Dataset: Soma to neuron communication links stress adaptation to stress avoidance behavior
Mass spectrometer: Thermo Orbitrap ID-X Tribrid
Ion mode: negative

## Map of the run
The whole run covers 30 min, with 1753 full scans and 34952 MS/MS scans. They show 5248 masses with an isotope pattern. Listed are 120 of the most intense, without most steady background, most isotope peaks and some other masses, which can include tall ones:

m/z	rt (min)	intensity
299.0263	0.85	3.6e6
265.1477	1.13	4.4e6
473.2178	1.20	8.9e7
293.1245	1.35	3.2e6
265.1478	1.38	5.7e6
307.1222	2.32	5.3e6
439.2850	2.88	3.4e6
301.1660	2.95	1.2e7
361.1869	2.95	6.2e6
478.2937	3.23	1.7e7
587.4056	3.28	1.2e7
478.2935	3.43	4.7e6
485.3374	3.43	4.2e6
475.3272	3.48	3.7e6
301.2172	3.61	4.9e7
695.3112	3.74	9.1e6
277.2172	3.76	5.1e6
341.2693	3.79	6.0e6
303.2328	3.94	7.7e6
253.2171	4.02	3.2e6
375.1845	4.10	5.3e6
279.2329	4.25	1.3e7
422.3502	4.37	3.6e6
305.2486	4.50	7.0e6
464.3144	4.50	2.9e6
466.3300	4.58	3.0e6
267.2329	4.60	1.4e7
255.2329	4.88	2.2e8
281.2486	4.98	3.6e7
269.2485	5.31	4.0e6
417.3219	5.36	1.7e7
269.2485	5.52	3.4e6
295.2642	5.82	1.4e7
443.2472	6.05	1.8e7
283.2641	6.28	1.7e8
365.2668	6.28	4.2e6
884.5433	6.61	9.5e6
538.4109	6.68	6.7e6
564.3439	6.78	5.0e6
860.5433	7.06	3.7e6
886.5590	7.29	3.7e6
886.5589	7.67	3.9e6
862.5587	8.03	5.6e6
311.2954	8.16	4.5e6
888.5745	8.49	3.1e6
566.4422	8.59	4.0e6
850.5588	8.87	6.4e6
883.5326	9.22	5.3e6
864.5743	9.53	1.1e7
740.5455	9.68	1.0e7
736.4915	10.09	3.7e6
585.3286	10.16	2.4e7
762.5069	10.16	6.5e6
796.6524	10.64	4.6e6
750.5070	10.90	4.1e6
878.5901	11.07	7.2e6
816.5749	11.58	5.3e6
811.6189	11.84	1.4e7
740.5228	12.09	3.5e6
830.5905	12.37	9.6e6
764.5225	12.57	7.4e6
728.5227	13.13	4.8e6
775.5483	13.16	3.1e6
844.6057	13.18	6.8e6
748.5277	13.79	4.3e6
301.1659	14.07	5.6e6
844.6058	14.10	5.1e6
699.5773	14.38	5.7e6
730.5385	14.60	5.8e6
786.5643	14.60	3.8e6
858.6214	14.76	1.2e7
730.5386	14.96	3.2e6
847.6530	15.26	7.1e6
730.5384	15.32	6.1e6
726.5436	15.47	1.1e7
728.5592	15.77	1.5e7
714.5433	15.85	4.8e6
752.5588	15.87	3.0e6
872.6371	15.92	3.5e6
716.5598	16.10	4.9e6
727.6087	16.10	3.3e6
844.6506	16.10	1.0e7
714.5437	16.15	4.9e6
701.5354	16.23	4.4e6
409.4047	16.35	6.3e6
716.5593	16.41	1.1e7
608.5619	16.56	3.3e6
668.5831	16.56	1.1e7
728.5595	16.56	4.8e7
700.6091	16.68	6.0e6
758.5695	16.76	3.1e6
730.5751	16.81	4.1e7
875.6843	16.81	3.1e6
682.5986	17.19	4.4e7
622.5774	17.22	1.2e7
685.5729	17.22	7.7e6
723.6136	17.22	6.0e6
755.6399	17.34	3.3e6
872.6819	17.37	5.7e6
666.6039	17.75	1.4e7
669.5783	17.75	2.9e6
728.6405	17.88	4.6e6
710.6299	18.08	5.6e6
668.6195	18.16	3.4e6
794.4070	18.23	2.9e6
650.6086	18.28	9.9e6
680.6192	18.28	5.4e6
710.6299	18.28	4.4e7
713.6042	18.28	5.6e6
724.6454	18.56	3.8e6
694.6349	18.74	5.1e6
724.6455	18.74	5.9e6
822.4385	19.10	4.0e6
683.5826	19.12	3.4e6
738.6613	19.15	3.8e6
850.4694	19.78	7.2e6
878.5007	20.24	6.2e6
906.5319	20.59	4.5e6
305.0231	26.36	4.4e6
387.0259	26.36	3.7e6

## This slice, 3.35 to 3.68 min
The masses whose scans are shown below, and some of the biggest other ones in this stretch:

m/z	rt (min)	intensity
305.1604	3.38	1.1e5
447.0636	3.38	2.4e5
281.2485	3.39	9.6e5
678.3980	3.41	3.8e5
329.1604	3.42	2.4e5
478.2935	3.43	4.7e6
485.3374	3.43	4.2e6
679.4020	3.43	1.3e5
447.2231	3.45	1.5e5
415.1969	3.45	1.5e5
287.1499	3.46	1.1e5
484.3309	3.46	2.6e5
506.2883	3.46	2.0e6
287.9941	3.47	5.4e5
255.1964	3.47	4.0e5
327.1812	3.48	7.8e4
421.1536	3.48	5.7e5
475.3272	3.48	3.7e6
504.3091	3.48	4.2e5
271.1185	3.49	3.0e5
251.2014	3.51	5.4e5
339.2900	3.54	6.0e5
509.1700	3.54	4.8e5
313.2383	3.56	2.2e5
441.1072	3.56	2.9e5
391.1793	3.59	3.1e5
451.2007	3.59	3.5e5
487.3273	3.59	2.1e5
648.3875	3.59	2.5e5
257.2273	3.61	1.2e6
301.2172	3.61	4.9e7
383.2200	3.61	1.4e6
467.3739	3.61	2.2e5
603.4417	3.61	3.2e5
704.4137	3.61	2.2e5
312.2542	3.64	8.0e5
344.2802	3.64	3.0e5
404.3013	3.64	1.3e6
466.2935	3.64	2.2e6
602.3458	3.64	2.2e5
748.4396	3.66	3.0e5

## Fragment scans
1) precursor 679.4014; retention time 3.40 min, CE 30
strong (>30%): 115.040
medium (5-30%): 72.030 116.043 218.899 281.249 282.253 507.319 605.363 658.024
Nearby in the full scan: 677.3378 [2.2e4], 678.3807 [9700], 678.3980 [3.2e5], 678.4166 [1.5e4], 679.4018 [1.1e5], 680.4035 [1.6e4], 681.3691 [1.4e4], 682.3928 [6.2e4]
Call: Best ion formula, uncertain: C33H61NO11P-.

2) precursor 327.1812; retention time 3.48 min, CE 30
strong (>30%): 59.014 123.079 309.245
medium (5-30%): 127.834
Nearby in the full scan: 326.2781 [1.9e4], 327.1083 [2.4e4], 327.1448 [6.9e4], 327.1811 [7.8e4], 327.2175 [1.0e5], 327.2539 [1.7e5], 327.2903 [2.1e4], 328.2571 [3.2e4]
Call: Best ion formula, uncertain: C17H27O6-. The spectrum may be mixed.

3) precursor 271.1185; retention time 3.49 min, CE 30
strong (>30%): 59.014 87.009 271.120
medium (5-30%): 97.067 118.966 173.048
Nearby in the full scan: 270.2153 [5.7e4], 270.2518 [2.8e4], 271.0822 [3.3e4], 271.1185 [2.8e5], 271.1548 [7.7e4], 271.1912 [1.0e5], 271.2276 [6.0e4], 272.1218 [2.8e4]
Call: Best ion formula, uncertain: C13H19O6-.
Assigned peaks:
- 59.014: C2H3O2-
- 87.009: C3H3O3-
- 97.067: C6H9O-
- 271.120: precursor

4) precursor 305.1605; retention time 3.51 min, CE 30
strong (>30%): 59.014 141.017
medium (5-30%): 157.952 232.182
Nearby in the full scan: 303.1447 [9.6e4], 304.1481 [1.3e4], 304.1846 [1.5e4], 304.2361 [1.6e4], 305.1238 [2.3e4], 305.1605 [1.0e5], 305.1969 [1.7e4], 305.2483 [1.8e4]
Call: Best ion formula, uncertain: C14H25O7-. This scan alone may not settle the call.
Assigned peaks:
- 59.014: C2H3O2-

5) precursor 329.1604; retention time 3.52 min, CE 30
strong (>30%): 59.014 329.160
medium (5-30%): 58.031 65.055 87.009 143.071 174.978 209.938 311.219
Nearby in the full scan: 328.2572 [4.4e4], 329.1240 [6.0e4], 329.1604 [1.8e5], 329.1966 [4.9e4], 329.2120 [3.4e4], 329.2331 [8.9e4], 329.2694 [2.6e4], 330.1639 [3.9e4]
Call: Best ion formula, uncertain: C16H25O7-. This scan alone may not settle the call. The spectrum may be mixed.
Assigned peaks:
- 59.014: C2H3O2-
- 87.009: C3H3O3-
- 143.071: C7H11O3-
- 329.160: precursor

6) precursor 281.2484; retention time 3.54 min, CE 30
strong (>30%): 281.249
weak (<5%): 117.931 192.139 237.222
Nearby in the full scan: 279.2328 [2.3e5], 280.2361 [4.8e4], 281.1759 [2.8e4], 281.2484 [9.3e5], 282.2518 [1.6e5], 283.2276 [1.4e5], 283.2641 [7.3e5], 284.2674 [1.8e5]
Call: Best ion formula, uncertain: C18H33O2-. Possibly formed in the source.

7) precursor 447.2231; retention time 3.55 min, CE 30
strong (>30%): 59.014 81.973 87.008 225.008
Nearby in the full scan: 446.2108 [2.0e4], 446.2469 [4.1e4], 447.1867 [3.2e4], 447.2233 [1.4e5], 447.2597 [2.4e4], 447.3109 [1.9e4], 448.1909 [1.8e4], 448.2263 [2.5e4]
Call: Best ion formula, uncertain: C21H35O10-.
Assigned peaks:
- 59.014: C2H3O2-
- 87.008: C3H3O3-

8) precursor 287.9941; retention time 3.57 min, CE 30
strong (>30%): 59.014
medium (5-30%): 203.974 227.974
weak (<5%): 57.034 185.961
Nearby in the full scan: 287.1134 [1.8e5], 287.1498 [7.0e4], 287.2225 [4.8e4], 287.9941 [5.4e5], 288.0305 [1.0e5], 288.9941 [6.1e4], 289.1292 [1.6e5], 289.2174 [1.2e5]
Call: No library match. Candidate ion formulas, none certain: C10H8Cl2N3O3- 0.19. Neutral losses: C2H4O2 to 227.974.

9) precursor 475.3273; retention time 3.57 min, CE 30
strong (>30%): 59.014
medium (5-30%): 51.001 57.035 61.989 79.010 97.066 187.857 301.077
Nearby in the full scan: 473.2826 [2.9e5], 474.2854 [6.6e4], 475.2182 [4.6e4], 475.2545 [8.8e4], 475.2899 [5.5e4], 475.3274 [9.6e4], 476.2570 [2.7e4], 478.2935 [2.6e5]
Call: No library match. No formula scored well. The spectrum may be mixed.

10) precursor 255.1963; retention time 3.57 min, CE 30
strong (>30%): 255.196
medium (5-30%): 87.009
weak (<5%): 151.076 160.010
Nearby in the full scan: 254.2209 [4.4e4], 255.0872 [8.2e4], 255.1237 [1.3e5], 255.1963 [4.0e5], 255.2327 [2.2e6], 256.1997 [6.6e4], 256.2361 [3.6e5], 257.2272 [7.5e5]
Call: Ion formula C15H27O3-; adduct and structure open. The spectrum may be mixed.

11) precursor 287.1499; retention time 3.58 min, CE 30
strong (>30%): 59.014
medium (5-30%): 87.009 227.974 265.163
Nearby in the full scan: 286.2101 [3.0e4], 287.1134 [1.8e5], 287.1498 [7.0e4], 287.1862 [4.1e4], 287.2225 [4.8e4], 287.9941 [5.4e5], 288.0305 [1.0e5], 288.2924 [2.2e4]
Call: Best ion formula, uncertain: C14H23O6-. The spectrum may be mixed.
Assigned peaks:
- 59.014: C2H3O2-
- 87.009: C3H3O3-

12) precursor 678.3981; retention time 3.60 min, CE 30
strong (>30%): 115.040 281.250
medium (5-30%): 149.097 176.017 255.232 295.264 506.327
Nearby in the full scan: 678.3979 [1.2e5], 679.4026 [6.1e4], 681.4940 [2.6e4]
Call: Best ion formula, uncertain: C33H61NO11P-. Likely class: Glycerophospholipids.
Assigned peaks:
- 115.040: C5H7O3-
- 149.097: C10H13O-
- 255.232: C16H31O2-
- 295.264: C19H35O2-

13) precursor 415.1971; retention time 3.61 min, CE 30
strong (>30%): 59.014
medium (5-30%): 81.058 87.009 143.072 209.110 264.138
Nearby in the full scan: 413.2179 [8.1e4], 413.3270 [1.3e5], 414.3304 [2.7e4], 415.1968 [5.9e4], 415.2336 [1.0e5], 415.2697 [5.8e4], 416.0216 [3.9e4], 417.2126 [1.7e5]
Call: Best ion formula, uncertain: C20H31O9-. The spectrum may be mixed.
Assigned peaks:
- 59.014: C2H3O2-
- 87.009: C3H3O3-
- 143.072: C7H11O3-

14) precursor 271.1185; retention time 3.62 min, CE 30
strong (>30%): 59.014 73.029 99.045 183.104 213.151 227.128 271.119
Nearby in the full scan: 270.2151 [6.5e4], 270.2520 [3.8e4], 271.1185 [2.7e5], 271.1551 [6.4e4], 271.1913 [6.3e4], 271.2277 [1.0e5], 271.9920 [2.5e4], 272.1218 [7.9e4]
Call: Best ion formula, uncertain: C13H19O6-.
Assigned peaks:
- 59.014: C2H3O2-
- 73.029: C3H5O2-
- 99.045: C5H7O2-
- 183.104: C10H15O3-
- 227.128: C12H19O4-
- 271.119: precursor

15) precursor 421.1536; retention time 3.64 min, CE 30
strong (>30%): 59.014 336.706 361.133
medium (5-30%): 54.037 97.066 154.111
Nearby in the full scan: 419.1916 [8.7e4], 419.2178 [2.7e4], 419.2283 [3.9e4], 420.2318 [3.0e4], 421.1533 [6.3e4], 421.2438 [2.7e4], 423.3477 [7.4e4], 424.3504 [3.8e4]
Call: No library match. No formula scored well. Neutral losses: C2H4O2 to 361.133.

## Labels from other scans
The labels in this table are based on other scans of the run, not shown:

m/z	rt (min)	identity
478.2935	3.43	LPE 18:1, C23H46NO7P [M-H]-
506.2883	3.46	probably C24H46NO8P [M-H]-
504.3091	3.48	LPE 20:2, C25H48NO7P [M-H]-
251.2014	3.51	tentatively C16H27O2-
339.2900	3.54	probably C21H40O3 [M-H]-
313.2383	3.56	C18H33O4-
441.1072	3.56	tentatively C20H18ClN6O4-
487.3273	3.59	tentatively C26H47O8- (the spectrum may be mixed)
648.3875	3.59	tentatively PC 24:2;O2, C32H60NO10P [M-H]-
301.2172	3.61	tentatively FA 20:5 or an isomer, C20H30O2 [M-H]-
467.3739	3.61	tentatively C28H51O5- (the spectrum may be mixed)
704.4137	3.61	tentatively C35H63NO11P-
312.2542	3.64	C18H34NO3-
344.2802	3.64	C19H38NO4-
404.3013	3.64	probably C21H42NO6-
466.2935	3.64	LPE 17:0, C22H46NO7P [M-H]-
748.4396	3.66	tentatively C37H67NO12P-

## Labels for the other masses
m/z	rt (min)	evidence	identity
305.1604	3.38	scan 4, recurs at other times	tentatively C14H25O7- (perhaps background, or a peak's tail)
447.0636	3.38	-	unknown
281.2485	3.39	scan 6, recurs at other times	tentatively C18H33O2- (perhaps background, or a peak's tail)
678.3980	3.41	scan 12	tentatively C33H61NO11P-
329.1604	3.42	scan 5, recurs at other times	tentatively C16H25O7- (the spectrum may be mixed) (perhaps background, or a peak's tail)
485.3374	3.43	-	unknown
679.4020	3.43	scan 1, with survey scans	probably an isotope peak of 678.3980
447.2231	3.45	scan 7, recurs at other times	tentatively C21H35O10- (perhaps background, or a peak's tail)
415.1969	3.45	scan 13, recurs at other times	tentatively C20H31O9- (the spectrum may be mixed) (perhaps background, or a peak's tail)
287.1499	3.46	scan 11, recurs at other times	tentatively C14H23O6- (the spectrum may be mixed) (perhaps background, or a peak's tail)
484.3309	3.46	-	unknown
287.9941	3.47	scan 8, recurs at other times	unknown (perhaps background, or a peak's tail)
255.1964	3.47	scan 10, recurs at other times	probably C15H27O3- (the spectrum may be mixed) (perhaps background, or a peak's tail)
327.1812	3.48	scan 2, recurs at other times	tentatively C17H27O6- (the spectrum may be mixed) (perhaps background, or a peak's tail)
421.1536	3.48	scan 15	unknown
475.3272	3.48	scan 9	unknown
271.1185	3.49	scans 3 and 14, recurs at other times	tentatively C13H19O6- (perhaps background, or a peak's tail)
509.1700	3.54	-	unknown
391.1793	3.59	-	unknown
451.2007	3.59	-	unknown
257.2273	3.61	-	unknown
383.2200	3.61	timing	probably [M-H+CH3COONa]- of the molecule that gives 301.2172 (tentatively FA 20:5 or an isomer)
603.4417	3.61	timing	probably [2M-H]- of the molecule that gives 301.2172 (tentatively FA 20:5 or an isomer)
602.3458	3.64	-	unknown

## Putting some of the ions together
- At 3.61 min, 3 masses probably come from one molecule, tentatively FA 20:5 or an isomer (C20H30O2): 301.2172 [M-H]-, 383.2200 [M-H+CH3COONa]- and 603.4417 [2M-H]-.